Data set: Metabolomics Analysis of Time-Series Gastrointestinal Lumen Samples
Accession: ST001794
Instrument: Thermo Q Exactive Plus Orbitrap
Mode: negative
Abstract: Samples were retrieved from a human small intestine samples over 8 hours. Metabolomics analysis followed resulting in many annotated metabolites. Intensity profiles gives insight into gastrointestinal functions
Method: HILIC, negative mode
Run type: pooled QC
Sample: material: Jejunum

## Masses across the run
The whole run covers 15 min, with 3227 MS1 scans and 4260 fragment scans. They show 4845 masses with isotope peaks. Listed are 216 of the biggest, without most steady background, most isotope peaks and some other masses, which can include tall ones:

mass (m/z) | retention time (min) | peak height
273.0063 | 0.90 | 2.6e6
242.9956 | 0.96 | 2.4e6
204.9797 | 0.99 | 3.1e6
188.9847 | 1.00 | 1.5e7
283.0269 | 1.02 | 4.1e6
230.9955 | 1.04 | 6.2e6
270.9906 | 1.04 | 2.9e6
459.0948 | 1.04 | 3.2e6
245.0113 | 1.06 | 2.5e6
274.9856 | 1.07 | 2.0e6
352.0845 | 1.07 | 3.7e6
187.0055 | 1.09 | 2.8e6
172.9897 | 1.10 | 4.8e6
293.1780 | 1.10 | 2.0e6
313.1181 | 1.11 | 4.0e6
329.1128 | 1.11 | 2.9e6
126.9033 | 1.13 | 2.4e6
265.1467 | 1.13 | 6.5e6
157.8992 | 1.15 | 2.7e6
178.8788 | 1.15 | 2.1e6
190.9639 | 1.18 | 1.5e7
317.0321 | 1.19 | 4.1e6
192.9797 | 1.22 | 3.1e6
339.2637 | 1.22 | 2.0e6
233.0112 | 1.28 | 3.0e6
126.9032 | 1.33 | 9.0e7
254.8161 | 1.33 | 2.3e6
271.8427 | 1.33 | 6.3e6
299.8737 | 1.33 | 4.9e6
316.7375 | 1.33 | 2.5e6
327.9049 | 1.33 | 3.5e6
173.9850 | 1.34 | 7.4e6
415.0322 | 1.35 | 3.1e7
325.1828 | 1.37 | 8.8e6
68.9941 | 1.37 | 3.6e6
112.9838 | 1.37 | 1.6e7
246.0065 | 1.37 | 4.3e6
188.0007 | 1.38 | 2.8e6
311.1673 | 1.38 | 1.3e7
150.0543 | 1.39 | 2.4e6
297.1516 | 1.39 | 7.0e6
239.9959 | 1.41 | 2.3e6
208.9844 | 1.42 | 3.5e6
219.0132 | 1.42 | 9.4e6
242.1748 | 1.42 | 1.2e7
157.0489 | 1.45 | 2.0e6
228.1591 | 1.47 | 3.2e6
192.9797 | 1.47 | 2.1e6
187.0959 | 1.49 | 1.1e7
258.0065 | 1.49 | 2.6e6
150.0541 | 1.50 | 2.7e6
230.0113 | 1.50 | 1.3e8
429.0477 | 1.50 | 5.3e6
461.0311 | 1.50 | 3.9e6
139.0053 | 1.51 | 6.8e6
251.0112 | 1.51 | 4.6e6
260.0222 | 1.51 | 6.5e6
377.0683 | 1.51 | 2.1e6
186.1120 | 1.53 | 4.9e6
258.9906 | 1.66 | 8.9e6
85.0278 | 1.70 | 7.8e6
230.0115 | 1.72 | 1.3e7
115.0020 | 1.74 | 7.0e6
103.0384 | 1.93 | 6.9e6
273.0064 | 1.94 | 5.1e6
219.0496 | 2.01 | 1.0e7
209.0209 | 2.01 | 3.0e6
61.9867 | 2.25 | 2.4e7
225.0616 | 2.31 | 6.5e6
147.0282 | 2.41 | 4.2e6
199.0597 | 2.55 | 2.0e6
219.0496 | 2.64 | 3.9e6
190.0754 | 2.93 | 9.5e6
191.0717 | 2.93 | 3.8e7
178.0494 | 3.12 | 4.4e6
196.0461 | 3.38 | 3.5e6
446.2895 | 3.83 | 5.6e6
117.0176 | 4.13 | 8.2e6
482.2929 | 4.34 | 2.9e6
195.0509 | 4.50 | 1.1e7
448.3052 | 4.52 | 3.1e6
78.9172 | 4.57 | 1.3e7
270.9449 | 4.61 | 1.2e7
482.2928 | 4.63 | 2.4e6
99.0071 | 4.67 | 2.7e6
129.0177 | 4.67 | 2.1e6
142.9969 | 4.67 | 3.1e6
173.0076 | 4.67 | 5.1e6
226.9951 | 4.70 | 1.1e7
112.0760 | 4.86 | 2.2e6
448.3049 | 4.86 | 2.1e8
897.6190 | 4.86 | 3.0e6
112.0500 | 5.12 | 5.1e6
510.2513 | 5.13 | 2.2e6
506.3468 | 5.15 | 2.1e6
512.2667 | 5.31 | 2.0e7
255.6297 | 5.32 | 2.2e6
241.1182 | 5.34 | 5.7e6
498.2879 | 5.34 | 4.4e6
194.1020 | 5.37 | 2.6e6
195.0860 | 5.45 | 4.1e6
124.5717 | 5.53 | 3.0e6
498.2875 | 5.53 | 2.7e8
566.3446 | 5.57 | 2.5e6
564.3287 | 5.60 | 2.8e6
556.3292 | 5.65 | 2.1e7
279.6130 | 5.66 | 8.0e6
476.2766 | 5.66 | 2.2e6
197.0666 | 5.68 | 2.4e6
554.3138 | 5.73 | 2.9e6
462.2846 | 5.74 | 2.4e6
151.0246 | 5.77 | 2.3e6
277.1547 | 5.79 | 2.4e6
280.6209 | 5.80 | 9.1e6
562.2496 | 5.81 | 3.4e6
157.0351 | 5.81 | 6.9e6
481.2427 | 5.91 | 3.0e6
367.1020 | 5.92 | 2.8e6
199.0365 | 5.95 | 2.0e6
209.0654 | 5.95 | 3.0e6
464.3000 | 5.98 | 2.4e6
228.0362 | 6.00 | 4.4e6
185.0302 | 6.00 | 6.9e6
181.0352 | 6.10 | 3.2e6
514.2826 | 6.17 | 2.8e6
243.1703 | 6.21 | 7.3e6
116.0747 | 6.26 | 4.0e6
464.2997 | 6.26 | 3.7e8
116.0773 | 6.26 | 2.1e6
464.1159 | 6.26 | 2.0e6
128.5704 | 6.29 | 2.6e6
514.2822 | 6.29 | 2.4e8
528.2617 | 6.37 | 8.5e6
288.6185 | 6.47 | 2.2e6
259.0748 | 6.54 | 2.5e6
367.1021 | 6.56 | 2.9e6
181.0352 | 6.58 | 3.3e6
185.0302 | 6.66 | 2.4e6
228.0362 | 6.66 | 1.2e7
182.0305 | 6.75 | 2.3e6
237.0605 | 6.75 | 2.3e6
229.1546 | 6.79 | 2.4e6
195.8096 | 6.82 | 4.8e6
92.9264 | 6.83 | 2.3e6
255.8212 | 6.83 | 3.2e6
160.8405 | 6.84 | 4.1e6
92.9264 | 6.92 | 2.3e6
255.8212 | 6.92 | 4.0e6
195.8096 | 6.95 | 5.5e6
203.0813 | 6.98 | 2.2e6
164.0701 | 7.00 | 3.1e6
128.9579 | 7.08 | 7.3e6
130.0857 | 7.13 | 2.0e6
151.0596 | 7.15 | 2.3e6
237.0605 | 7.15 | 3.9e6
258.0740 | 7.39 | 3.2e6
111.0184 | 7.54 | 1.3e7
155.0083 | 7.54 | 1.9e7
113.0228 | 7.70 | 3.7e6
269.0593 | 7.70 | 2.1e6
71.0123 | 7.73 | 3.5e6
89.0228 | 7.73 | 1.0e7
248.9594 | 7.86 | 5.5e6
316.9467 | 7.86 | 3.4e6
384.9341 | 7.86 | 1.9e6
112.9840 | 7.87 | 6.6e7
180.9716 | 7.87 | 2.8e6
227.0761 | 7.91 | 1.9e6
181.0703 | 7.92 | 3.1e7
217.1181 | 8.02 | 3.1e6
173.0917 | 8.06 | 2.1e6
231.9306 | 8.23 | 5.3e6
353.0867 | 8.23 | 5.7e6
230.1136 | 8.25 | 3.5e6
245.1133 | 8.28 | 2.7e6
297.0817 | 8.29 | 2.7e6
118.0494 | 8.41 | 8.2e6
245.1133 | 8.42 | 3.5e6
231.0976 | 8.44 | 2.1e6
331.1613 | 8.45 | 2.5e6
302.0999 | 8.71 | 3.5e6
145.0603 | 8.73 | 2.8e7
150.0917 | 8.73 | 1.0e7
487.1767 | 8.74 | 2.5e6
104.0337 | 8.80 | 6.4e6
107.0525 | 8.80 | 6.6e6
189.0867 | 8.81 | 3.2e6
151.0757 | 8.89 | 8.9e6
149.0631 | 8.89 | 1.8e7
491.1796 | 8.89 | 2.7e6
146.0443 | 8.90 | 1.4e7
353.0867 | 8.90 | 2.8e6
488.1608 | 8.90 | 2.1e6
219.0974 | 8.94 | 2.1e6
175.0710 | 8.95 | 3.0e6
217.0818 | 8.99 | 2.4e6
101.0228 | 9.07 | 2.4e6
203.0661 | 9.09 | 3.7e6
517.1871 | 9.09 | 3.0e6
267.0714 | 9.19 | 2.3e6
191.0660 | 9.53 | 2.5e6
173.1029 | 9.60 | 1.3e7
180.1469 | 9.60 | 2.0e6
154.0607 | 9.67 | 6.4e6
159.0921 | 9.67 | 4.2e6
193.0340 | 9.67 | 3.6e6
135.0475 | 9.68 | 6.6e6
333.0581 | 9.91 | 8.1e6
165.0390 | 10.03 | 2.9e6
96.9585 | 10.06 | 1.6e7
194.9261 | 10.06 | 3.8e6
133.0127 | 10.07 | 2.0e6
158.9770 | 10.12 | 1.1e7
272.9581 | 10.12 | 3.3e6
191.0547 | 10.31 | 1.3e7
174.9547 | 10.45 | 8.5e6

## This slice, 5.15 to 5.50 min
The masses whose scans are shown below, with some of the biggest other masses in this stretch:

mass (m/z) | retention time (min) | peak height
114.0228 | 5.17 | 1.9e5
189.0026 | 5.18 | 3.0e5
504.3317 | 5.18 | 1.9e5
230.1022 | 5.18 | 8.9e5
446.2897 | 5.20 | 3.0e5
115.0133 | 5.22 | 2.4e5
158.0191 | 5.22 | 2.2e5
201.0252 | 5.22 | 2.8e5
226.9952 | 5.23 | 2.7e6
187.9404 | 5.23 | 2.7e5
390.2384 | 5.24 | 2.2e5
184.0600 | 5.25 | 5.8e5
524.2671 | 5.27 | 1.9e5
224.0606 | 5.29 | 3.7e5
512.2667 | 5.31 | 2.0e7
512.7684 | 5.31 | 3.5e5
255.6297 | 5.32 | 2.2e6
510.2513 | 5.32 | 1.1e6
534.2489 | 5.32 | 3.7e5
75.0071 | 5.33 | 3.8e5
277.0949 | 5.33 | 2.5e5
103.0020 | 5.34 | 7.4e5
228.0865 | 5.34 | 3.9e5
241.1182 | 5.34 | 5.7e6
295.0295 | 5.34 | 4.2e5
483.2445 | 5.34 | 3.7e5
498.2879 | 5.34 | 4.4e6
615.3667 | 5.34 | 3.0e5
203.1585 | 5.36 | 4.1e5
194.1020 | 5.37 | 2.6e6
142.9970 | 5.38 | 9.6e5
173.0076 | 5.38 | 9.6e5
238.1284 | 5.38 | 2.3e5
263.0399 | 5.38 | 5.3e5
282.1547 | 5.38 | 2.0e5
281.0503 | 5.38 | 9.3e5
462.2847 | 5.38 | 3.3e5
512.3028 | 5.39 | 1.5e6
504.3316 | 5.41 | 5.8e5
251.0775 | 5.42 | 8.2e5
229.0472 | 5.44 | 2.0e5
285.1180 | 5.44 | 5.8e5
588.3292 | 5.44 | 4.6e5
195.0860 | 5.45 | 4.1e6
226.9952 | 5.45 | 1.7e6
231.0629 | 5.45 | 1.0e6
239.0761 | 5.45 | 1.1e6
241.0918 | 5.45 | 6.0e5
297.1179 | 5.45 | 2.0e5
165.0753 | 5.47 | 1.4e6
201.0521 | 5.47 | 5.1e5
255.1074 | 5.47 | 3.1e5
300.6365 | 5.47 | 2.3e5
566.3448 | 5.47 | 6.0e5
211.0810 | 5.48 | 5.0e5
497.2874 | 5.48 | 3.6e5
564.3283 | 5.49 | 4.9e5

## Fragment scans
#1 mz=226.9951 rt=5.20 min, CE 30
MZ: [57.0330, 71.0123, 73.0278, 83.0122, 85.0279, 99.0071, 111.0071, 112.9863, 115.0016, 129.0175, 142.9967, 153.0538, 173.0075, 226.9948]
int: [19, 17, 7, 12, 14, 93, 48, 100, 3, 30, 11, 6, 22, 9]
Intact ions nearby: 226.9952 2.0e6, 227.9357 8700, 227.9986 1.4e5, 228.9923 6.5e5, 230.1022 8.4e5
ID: C6H8ClO7-; most likely C6H9ClO7 as [M-H]-. No structure assigned. (p = 0.81).
Possible structures (probability):
- O=C1OC(C(O)CO)C2(O)OC12O as [M+Cl]-: 0.08
- 5-[(1S)-1,2-dihydroxyethyl]-4-hydroperoxyoxolane-2,3-dione, O=C1OC(C(O)CO)C(OO)C1=O as [M+Cl]-: 0.07
- 5-[(1S)-1,2-dihydroxyethyl]-3,3-dihydroxyoxolane-2,4-dione, O=C1OC(C(O)CO)C(=O)C1(O)O as [M+Cl]-: 0.06
- O=C(O)C(O)C(O)C(Cl)C(O)C(=O)O as [M-H]- (in silico): 0.04
- other: 0.75
Peaks:
- 226.9948: precursor
- 173.0075: C6H5O6-
- 142.9967: C5H3O5-
- 129.0175: C5H5O4- (CH3ClO3 lost)
- 112.9863: C4HO4-
- 111.0071: C5H3O3-
- 99.0071: C4H3O3- (C2H5ClO4 lost)
- 85.0279: C4H5O2- (C2H3ClO5 lost)
- 83.0122: C4H3O2- (C2H5ClO5 lost)
- 73.0278: C3H5O2- (C3H3ClO5 lost)
- 71.0123: C3H3O2- (C3H5ClO5 lost)
- 57.0330: C3H5O- (C3H3ClO6 lost)

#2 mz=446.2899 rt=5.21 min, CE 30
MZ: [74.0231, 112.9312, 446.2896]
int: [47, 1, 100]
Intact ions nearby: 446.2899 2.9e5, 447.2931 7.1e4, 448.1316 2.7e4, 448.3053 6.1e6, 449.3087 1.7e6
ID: C26H40NO5-; most likely C26H41NO5 as [M-H]-. No structure assigned. (p = 0.78).
Possible structures for C26H41NO5 [M-H]- (probability):
- CC(CCC(=O)NCC(=O)O)C1CCC2C3C(O)CC4CC(=O)CCC4(C)C3CCC12C (in silico): 0.09
- 7-oxo-glycolithocholate, CC(CCC(=O)NCC(=O)O)C1CCC2C3C(=O)CC4CC(O)CCC4(C)C3CCC12C: 0.07
- other: 0.84
Peaks:
- 446.2896: precursor
- 74.0231: C2H4NO2-

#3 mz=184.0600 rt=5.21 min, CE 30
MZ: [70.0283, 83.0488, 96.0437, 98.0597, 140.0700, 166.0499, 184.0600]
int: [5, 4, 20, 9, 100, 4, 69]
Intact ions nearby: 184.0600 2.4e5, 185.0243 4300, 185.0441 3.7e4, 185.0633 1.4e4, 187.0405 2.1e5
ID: C8H10NO4-; most likely C8H11NO4 as [M-H]-. No structure assigned. (p = 0.98).
Peaks:
- 184.0600: precursor
- 166.0499: C8H8NO3- (H2O lost)
- 140.0700: C7H10NO2- (CO2 lost)
- 98.0597: C5H8NO- (C3H2O3 lost)
- 96.0437: C5H6NO- (C3H4O3 lost)
- 83.0488: C5H7O- (C3H3NO3 lost)
- 70.0283: C3H4NO- (C5H6O3 lost)

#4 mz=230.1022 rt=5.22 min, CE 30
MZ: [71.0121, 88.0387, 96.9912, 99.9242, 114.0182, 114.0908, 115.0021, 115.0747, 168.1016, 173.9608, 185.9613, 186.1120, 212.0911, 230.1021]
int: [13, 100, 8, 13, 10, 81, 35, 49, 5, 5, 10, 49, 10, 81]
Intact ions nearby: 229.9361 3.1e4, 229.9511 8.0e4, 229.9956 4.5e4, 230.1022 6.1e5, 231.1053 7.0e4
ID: The ion is C10H16NO5-. (p = 1.00). Class: Carboxylic acids and derivatives.
Peaks:
- 230.1021: precursor
- 212.0911: C10H14NO4- (H2O lost)
- 186.1120: C9H16NO3- (CO2 lost)
- 168.1016: C9H14NO2- (CH2O3 lost)
- 115.0747: C6H11O2- (C4H5NO3 lost)
- 115.0021: C4H3O4- (C6H13NO lost)
- 114.0908: C6H12NO- (C4H4O4 lost)
- 114.0182: C4H4NO3- (C6H12O2 lost)
- 96.9912: C4HO3- (C6H15NO2 lost)
- 88.0387: C3H6NO2- (C7H10O3 lost)
- 71.0121: C3H3O2- (C7H13NO3 lost)

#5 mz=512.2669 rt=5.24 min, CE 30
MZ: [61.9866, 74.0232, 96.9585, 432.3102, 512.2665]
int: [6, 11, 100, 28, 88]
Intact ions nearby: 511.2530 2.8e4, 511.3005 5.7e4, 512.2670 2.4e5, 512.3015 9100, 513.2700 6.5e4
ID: Sulfoglycolithocholic acid, CC(CCC(=O)NCC(=O)O)C1CCC2C3CCC4CC(OS(=O)(=O)O)CCC4(C)C3CCC12C; C26H43NO7S, [M-H]-. No standard was run. (p = 0.92).
Possible structures for C26H43NO7S [M-H]- (probability):
- Sulfoglycolithocholic acid, CC(CCC(=O)NCC(=O)O)C1CCC2C3CCC4CC(OS(=O)(=O)O)CCC4(C)C3CCC12C: 0.92
- other: 0.08
Peaks:
- 512.2665: precursor
- 432.3102: C26H42NO4- (SO3 lost)
- 96.9585: HO4S- hydrogen sulfate
- 74.0232: C2H4NO2- glycinate

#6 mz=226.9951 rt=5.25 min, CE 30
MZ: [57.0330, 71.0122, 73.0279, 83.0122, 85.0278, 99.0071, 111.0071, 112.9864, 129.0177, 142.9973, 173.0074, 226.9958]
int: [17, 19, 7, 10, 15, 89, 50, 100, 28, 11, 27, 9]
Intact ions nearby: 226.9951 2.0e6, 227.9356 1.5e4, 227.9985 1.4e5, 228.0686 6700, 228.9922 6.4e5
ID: C6H8ClO7-; most likely C6H9ClO7 as [M-H]-. No structure assigned. (p = 0.81).
Possible structures (probability):
- O=C1OC(C(O)CO)C2(O)OC12O as [M+Cl]-: 0.08
- 5-[(1S)-1,2-dihydroxyethyl]-4-hydroperoxyoxolane-2,3-dione, O=C1OC(C(O)CO)C(OO)C1=O as [M+Cl]-: 0.07
- 5-[(1S)-1,2-dihydroxyethyl]-3,3-dihydroxyoxolane-2,4-dione, O=C1OC(C(O)CO)C(=O)C1(O)O as [M+Cl]-: 0.06
- O=C(O)C(O)C(O)C(Cl)C(O)C(=O)O as [M-H]- (in silico): 0.04
- other: 0.75
Peaks:
- 226.9958: precursor
- 173.0074: C6H5O6-
- 142.9973: C5H3O5-
- 129.0177: C5H5O4- (CH3ClO3 lost)
- 112.9864: C4HO4-
- 111.0071: C5H3O3-
- 99.0071: C4H3O3- (C2H5ClO4 lost)
- 85.0278: C4H5O2- (C2H3ClO5 lost)
- 83.0122: C4H3O2- (C2H5ClO5 lost)
- 73.0279: C3H5O2- (C3H3ClO5 lost)
- 71.0122: C3H3O2- (C3H5ClO5 lost)
- 57.0330: C3H5O- (C3H3ClO6 lost)

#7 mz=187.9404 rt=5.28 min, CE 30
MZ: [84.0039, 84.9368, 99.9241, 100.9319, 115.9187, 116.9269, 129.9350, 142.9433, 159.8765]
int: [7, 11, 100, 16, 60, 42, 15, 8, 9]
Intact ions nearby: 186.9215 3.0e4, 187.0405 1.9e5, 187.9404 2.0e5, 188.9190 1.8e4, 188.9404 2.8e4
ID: Reads as inorganic or metal-containing ion. (p = 0.80)

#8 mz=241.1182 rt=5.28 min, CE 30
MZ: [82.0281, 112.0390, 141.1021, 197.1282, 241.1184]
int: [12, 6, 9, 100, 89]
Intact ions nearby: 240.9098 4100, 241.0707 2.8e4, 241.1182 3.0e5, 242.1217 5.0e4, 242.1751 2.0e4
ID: C11H17N2O4-; most likely C11H18N2O4 as [M-H]-. No structure assigned. (p = 0.99).
Possible structures for C11H18N2O4 [M-H]- (probability):
- Pyroglutamylleucine, CC(C)CC(NC(=O)C1CCC(=O)N1)C(=O)O: 0.41
- PyroglutamylIsoleucine, CCC(C)C(NC(=O)C1CCC(=O)N1)C(=O)O: 0.28
- 2-[(5-oxopyrrolidine-2-carbonyl)amino]hexanoic acid, CCCCC(NC(=O)C1CCC(=O)N1)C(=O)O: 0.05
- other: 0.26
Peaks:
- 241.1184: precursor
- 197.1282: C10H17N2O2- (CO2 lost)
- 141.1021: C7H13N2O- (C4H4O3 lost)
- 112.0390: C5H6NO2- (C6H11NO2 lost)
- 82.0281: C4H4NO- (C7H13NO3 lost)

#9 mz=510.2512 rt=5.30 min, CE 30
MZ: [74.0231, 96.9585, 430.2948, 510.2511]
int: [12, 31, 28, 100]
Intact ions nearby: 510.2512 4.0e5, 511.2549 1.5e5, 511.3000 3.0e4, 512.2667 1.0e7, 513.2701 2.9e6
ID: [M-H]- of C26H41NO7S, probably CC(CCC(=O)NCC(=O)O)C1CCC2C3CC=C4CC(OS(=O)(=O)O)CCC4(C)C3CCC12C. (p = 0.75).
Possible structures for C26H41NO7S [M-H]- (probability):
- CC(CCC(=O)NCC(=O)O)C1CCC2C3CC=C4CC(OS(=O)(=O)O)CCC4(C)C3CCC12C: 0.75
- other: 0.25
Peaks:
- 510.2511: precursor
- 430.2948: C26H40NO4- (SO3 lost)
- 96.9585: HO4S- hydrogen sulfate
- 74.0231: C2H4NO2- glycinate

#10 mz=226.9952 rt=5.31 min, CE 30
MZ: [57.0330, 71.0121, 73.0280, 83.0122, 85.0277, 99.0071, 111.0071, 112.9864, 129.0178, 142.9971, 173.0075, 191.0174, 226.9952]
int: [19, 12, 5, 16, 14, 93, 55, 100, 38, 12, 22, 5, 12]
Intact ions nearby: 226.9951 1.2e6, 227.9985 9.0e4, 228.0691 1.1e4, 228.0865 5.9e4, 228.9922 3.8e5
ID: C6H8ClO7-; most likely C6H9ClO7 as [M-H]-. No structure assigned. (p = 0.81).
Possible structures (probability):
- O=C1OC(C(O)CO)C2(O)OC12O as [M+Cl]-: 0.08
- 5-[(1S)-1,2-dihydroxyethyl]-4-hydroperoxyoxolane-2,3-dione, O=C1OC(C(O)CO)C(OO)C1=O as [M+Cl]-: 0.07
- 5-[(1S)-1,2-dihydroxyethyl]-3,3-dihydroxyoxolane-2,4-dione, O=C1OC(C(O)CO)C(=O)C1(O)O as [M+Cl]-: 0.06
- O=C(O)C(O)C(O)C(Cl)C(O)C(=O)O as [M-H]- (in silico): 0.04
- other: 0.75
Peaks:
- 226.9952: precursor
- 191.0174: C6H7O7- (HCl lost)
- 173.0075: C6H5O6-
- 142.9971: C5H3O5-
- 129.0178: C5H5O4- (CH3ClO3 lost)
- 112.9864: C4HO4-
- 111.0071: C5H3O3-
- 99.0071: C4H3O3- (C2H5ClO4 lost)
- 85.0277: C4H5O2- (C2H3ClO5 lost)
- 83.0122: C4H3O2- (C2H5ClO5 lost)
- 73.0280: C3H5O2- (C3H3ClO5 lost)
- 71.0121: C3H3O2- (C3H5ClO5 lost)
- 57.0330: C3H5O- (C3H3ClO6 lost)

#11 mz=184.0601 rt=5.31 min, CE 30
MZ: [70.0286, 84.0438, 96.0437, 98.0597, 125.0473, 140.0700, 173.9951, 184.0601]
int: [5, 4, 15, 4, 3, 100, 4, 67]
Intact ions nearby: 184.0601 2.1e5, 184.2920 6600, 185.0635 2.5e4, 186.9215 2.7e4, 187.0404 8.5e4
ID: C8H10NO4-; most likely C8H11NO4 as [M-H]-. No structure assigned. (p = 0.98).
Peaks:
- 184.0601: precursor
- 140.0700: C7H10NO2- (CO2 lost)
- 96.0437: C5H6NO- (C3H4O3 lost)
- 70.0286: C3H4NO- (C5H6O3 lost)

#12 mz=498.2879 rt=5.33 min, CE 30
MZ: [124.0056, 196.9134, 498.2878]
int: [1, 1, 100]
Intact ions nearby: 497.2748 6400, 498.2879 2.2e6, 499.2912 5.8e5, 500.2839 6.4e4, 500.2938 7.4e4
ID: Tentative composition C26H44NO6S-. This scan alone may not settle the call.

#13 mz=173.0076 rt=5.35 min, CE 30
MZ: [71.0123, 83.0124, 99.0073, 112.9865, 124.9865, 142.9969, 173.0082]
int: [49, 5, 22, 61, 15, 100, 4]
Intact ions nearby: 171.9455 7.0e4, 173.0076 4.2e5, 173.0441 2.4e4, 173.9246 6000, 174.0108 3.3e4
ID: Dehydroascorbic acid, C6H6O6, [M-H]-, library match (level 2). SMILES O=C1OC(C(O)CO)C(=O)C1=O.
Peaks:
- 173.0082: precursor
- 142.9969: C5H3O5- (CH2O lost)
- 112.9865: C4HO4- (*C1OC(=O)C(=O)C1=O)
- 99.0073: C4H3O3- (C2H2O3 lost)
- 83.0124: C4H3O2- (C2H2O4 lost)
- 71.0123: C3H3O2- (C3H2O4 lost)

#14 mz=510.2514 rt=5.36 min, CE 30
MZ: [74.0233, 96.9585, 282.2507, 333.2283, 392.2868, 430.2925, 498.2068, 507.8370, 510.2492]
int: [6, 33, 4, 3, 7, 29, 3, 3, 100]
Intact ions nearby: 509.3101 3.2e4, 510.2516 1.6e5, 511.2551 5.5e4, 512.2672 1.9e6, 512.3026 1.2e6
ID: [M-H]- of C26H41NO7S, probably CC(CCC(=O)NCC(=O)O)C1CCC2C3CC=C4CC(OS(=O)(=O)O)CCC4(C)C3CCC12C. (p = 0.74). Class: Steroids and steroid derivatives.
Possible structures for C26H41NO7S [M-H]- (probability):
- CC(CCC(=O)NCC(=O)O)C1CCC2C3CC=C4CC(OS(=O)(=O)O)CCC4(C)C3CCC12C: 0.74
- other: 0.26
Peaks:
- 510.2492: precursor
- 430.2925: C26H40NO4- (SO3 lost)
- 96.9585: HO4S- hydrogen sulfate
- 74.0233: C2H4NO2- glycinate

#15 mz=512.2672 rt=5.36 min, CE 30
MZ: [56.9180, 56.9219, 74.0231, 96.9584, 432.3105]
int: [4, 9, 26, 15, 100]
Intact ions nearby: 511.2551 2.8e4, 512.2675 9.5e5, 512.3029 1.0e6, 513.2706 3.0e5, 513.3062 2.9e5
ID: Sulfoglycolithocholic acid, CC(CCC(=O)NCC(=O)O)C1CCC2C3CCC4CC(OS(=O)(=O)O)CCC4(C)C3CCC12C; C26H43NO7S, [M-H]-. No standard was run. (p = 0.96).
Possible structures for C26H43NO7S [M-H]- (probability):
- Sulfoglycolithocholic acid, CC(CCC(=O)NCC(=O)O)C1CCC2C3CCC4CC(OS(=O)(=O)O)CCC4(C)C3CCC12C: 0.96
- other: 0.04
Peaks:
- 432.3105: C26H42NO4- (SO3 lost)
- 96.9584: HO4S- hydrogen sulfate
- 74.0231: C2H4NO2- glycinate

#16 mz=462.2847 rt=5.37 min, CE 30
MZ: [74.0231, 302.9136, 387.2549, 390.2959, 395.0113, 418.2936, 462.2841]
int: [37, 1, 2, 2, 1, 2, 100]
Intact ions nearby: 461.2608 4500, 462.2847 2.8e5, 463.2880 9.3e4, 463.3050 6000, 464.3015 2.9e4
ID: C26H40NO6-; most likely C26H41NO6 as [M-H]-. No structure assigned. (p = 0.96).
Possible structures for C26H41NO6 [M-H]- (probability):
- CC(CCC(=O)NCC(=O)O)C1CCC2C3C(O)CC4CC(O)CCC4(C)C3CC(=O)C12C (in silico): 0.08
- Glyco-delta22-omega-muricholic acid, CC(C=CC(=O)NCC(=O)O)C1CCC2C3C(O)C(O)C4CC(O)CCC4(C)C3CCC12C: 0.06
- other: 0.86
Peaks:
- 462.2841: precursor
- 418.2936: C25H40NO4- (CO2 lost)
- 390.2959: C24H40NO3- (C2O3 lost)
- 74.0231: C2H4NO2-

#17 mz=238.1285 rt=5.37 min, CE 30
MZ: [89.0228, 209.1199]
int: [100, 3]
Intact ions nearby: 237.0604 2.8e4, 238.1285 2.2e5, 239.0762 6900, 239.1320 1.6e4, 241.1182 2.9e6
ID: Tentative composition C9H20NO6-. (p = 0.88).
Peaks:
- 89.0228: C3H5O3- (C6H15NO3 lost)

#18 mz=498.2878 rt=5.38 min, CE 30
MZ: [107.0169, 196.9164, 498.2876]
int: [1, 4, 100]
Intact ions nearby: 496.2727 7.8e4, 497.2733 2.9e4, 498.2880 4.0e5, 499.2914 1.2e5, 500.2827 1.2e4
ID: Tentative composition C26H44NO6S-. This scan alone may not settle the call.

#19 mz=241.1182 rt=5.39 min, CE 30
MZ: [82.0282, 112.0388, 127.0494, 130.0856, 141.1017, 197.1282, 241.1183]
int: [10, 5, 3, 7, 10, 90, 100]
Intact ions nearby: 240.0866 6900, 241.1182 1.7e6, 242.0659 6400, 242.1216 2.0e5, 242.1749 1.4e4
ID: The ion is C11H17N2O4-. (p = 1.00). Class: Carboxylic acids and derivatives.
Peaks:
- 241.1183: precursor
- 197.1282: C10H17N2O2- (CO2 lost)
- 141.1017: C7H13N2O- (C4H4O3 lost)
- 130.0856: C6H12NO2- (C5H5NO2 lost)
- 112.0388: C5H6NO2- (C6H11NO2 lost)
- 82.0282: C4H4NO- (C7H13NO3 lost)

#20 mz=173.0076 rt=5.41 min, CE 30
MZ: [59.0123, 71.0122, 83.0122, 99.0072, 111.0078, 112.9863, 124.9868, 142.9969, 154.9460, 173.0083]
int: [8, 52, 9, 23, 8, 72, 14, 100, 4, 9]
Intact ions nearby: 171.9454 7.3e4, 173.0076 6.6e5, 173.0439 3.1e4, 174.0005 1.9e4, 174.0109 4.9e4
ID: C6H6O6, seen as [M-H]-. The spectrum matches Dehydroascorbic acid, O=C1OC(C(O)CO)C(=O)C1=O (MSI level 2).
Peaks:
- 173.0083: precursor
- 142.9969: C5H3O5- (CH2O lost)
- 112.9863: C4HO4- (*C1OC(=O)C(=O)C1=O)
- 111.0078: C5H3O3- (CH2O3 lost)
- 99.0072: C4H3O3- (C2H2O3 lost)
- 83.0122: C4H3O2- (C2H2O4 lost)
- 71.0122: C3H3O2- (C3H2O4 lost)
- 59.0123: C2H3O2- acetate or sugar cross-ring ion

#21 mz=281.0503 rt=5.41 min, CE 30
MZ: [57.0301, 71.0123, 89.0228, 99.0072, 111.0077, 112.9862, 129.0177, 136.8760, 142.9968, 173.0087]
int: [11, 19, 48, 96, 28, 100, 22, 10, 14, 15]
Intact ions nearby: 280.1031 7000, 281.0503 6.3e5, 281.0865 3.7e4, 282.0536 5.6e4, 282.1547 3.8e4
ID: Tentative composition C9H13O10-. (p = 0.69).
Possible structures for C9H14O10 [M-H]- (probability):
- 2,3,5-trihydroxy-4-(2-hydroxypropanoyloxy)hexanedioic acid, CC(O)C(=O)OC(C(O)C(=O)O)C(O)C(O)C(=O)O: 0.06
- O=C(O)CC(O)(CC(=O)OC(O)C(O)CO)C(=O)O: 0.04
- O=C(O)C(C(=O)O)C1(O)OC(CO)C(O)C(O)C1O (in silico): 0.03
- other: 0.87
Peaks:
- 173.0087: C6H5O6- (C3H8O4 lost)
- 142.9968: C5H3O5- (C4H10O5 lost)
- 129.0177: C5H5O4- (C4H8O6 lost)
- 112.9862: C4HO4- (C5H12O6 lost)
- 111.0077: C5H3O3- (C4H10O7 lost)
- 99.0072: C4H3O3- (C5H10O7 lost)
- 89.0228: C3H5O3- (C6H8O7 lost)
- 71.0123: C3H3O2-

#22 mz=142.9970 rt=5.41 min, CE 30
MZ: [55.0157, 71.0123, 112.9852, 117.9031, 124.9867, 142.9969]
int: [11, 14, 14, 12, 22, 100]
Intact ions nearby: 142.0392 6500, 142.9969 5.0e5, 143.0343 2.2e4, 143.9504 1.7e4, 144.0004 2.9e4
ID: Elutes with scan 21, whose fragments include this mass, so it may be a piece formed before the scan. Going by this scan only: Tentative composition C5H3O5-.

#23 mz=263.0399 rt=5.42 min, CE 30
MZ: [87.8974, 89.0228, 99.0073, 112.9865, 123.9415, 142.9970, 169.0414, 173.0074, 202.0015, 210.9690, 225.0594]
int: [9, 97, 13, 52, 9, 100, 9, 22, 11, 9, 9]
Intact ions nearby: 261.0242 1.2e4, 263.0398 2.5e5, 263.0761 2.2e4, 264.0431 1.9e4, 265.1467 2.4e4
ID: The ion is C9H11O9-. (p = 0.96).
Peaks:
- 173.0074: C6H5O6- (C3H6O3 lost)
- 142.9970: C5H3O5- (C4H8O4 lost)
- 112.9865: C4HO4- (C5H10O5 lost)
- 99.0073: C4H3O3- (C5H8O6 lost)
- 89.0228: C3H5O3- (C6H6O6 lost)

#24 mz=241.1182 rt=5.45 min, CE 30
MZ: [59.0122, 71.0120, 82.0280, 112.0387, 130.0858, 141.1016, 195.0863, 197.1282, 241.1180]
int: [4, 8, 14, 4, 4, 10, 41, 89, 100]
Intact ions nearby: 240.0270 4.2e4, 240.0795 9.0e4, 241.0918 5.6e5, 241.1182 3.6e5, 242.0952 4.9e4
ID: C11H17N2O4-; most likely C11H18N2O4 as [M-H]-. No structure assigned. (p = 0.95).
Possible structures for C11H18N2O4 [M-H]- (probability):
- Pyroglutamylleucine, CC(C)CC(NC(=O)C1CCC(=O)N1)C(=O)O: 0.41
- PyroglutamylIsoleucine, CCC(C)C(NC(=O)C1CCC(=O)N1)C(=O)O: 0.28
- 2-[(5-oxopyrrolidine-2-carbonyl)amino]hexanoic acid, CCCCC(NC(=O)C1CCC(=O)N1)C(=O)O: 0.05
- other: 0.26
Peaks:
- 241.1180: precursor
- 197.1282: C10H17N2O2- (CO2 lost)
- 141.1016: C7H13N2O- (C4H4O3 lost)
- 130.0858: C6H12NO2- (C5H5NO2 lost)
- 112.0387: C5H6NO2- (C6H11NO2 lost)
- 82.0280: C4H4NO- (C7H13NO3 lost)
- 71.0120: C3H3O2- (C8H14N2O2 lost)
- 59.0122: C2H3O2- (C9H14N2O2 lost)

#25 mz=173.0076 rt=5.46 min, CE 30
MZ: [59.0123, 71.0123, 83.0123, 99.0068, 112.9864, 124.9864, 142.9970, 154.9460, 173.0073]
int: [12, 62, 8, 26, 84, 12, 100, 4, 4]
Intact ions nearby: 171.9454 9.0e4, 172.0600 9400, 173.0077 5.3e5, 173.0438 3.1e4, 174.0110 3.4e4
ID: Dehydroascorbic acid, C6H6O6, [M-H]-, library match (level 2). SMILES O=C1OC(C(O)CO)C(=O)C1=O.
Peaks:
- 173.0073: precursor
- 142.9970: C5H3O5- (CH2O lost)
- 112.9864: C4HO4- (*C1OC(=O)C(=O)C1=O)
- 99.0068: C4H3O3- (C2H2O3 lost)
- 83.0123: C4H3O2- (C2H2O4 lost)
- 71.0123: C3H3O2- (C3H2O4 lost)
- 59.0123: C2H3O2- acetate or sugar cross-ring ion

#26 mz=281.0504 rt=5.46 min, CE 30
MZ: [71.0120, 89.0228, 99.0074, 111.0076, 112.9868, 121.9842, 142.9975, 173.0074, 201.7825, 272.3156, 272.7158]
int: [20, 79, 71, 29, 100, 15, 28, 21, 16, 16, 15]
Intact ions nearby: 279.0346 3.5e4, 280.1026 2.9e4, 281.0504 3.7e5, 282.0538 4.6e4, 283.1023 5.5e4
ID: Tentative composition C9H13O10-. (p = 0.69).
Possible structures for C9H14O10 [M-H]- (probability):
- 2,3,5-trihydroxy-4-(2-hydroxypropanoyloxy)hexanedioic acid, CC(O)C(=O)OC(C(O)C(=O)O)C(O)C(O)C(=O)O: 0.06
- O=C(O)CC(O)(CC(=O)OC(O)C(O)CO)C(=O)O: 0.04
- O=C(O)C(C(=O)O)C1(O)OC(CO)C(O)C(O)C1O (in silico): 0.03
- other: 0.87
Peaks:
- 173.0074: C6H5O6- (C3H8O4 lost)
- 142.9975: C5H3O5- (C4H10O5 lost)
- 112.9868: C4HO4- (C5H12O6 lost)
- 111.0076: C5H3O3- (C4H10O7 lost)
- 99.0074: C4H3O3- (C5H10O7 lost)
- 89.0228: C3H5O3- (C6H8O7 lost)
- 71.0120: C3H3O2-

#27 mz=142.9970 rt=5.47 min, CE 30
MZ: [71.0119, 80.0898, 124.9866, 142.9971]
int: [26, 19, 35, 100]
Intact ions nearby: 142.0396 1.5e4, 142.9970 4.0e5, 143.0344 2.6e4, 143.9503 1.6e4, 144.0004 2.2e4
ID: Comes out with scan 21, which has this ion among its fragments, so it may be a piece formed before the scan. Going by this scan only: Tentative composition C5H3O5-. (p = 0.84).
Peaks:
- 142.9971: precursor
- 71.0119: C3H3O2- (C2O3 lost)

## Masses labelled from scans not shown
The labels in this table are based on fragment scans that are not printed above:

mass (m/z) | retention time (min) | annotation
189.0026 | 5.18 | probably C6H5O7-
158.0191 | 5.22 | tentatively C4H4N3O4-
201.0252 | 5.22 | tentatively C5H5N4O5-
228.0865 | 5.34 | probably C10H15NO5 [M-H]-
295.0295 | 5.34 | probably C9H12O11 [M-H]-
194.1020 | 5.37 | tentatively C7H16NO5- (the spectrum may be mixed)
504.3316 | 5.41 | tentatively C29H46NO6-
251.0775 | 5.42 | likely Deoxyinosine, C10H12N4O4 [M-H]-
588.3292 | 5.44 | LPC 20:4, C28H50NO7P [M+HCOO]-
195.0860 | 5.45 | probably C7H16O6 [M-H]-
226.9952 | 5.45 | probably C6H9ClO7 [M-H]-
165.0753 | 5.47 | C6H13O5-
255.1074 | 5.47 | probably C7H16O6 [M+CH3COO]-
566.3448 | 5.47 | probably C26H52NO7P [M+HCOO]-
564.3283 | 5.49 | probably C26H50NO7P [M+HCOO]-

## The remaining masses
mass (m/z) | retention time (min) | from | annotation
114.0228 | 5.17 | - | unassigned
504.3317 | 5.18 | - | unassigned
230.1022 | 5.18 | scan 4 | C10H16NO5-
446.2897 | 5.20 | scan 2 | probably C26H41NO5 [M-H]-
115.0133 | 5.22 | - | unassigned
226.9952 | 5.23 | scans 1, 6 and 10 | probably C6H9ClO7 [M-H]-
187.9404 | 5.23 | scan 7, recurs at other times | probably an inorganic or metal-containing ion (perhaps background, or a peak's tail)
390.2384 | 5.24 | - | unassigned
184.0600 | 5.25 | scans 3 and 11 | probably C8H11NO4 [M-H]-
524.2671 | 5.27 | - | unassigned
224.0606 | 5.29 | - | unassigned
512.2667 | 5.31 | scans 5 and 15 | Sulfoglycolithocholic acid, C26H43NO7S [M-H]-
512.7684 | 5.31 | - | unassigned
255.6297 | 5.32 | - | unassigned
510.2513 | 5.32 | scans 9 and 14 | likely CC(CCC(=O)NCC(=O)O)C1CCC2C3CC=C4CC(OS(=O)(=O)O)CCC4(C)C3CCC12C, C26H41NO7S [M-H]-
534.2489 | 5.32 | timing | probably [M+Na-2H]- of the molecule that gives 512.2667 (Sulfoglycolithocholic acid)
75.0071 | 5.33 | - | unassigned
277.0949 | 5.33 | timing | probably [M+Cl]- of the molecule that gives 241.1182 (C11H18N2O4)
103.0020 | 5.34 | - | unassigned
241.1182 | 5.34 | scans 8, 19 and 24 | probably C11H18N2O4 [M-H]-
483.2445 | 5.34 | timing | probably [2M-H]- of the molecule that gives 241.1182 (C11H18N2O4)
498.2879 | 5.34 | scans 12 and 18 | tentatively C26H44NO6S-
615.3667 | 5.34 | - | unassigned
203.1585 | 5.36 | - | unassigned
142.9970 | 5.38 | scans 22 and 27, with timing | C5H3O5-, probably an in-source fragment of the molecule that gives 281.0503 (tentatively C9H13O10-)
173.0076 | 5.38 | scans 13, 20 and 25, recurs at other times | putatively Dehydroascorbic acid, C6H6O6 [M-H]- (perhaps background, or a peak's tail)
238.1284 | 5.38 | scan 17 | tentatively C9H20NO6-
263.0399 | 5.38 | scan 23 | C9H11O9-
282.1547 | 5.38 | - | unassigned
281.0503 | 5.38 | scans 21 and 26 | tentatively C9H13O10-
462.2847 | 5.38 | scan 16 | probably C26H41NO6 [M-H]-
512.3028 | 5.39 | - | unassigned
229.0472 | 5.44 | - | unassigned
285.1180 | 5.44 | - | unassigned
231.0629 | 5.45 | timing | probably [M+Cl]- of the molecule that gives 195.0860 (C7H16O6)
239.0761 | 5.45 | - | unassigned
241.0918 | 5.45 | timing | probably [M+HCOO]- of the molecule that gives 195.0860 (C7H16O6)
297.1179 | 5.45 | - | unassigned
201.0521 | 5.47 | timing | probably [M+Cl]- of the molecule that gives 165.0753 (C6H14O5)
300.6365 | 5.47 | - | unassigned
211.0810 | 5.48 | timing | probably [M+HCOO]- of the molecule that gives 165.0753 (C6H14O5)
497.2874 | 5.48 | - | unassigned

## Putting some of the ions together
- At 5.31 min, 2 masses probably come from one molecule, Sulfoglycolithocholic acid (C26H43NO7S): 512.2667 [M-H]- and 534.2489 [M+Na-2H]-.
- At 5.34 min, 3 masses probably come from one molecule, C11H18N2O4: 241.1182 [M-H]-, 277.0949 [M+Cl]- and 483.2445 [2M-H]-.
- At 5.45 min, 3 masses probably come from one molecule, C7H16O6: 195.0860 [M-H]-, 241.0918 [M+HCOO]- and 231.0629 [M+Cl]-.
- At 5.47 min, 3 masses probably come from one molecule, C6H14O5: 165.0753 [M-H]-, 211.0810 [M+HCOO]- and 201.0521 [M+Cl]-.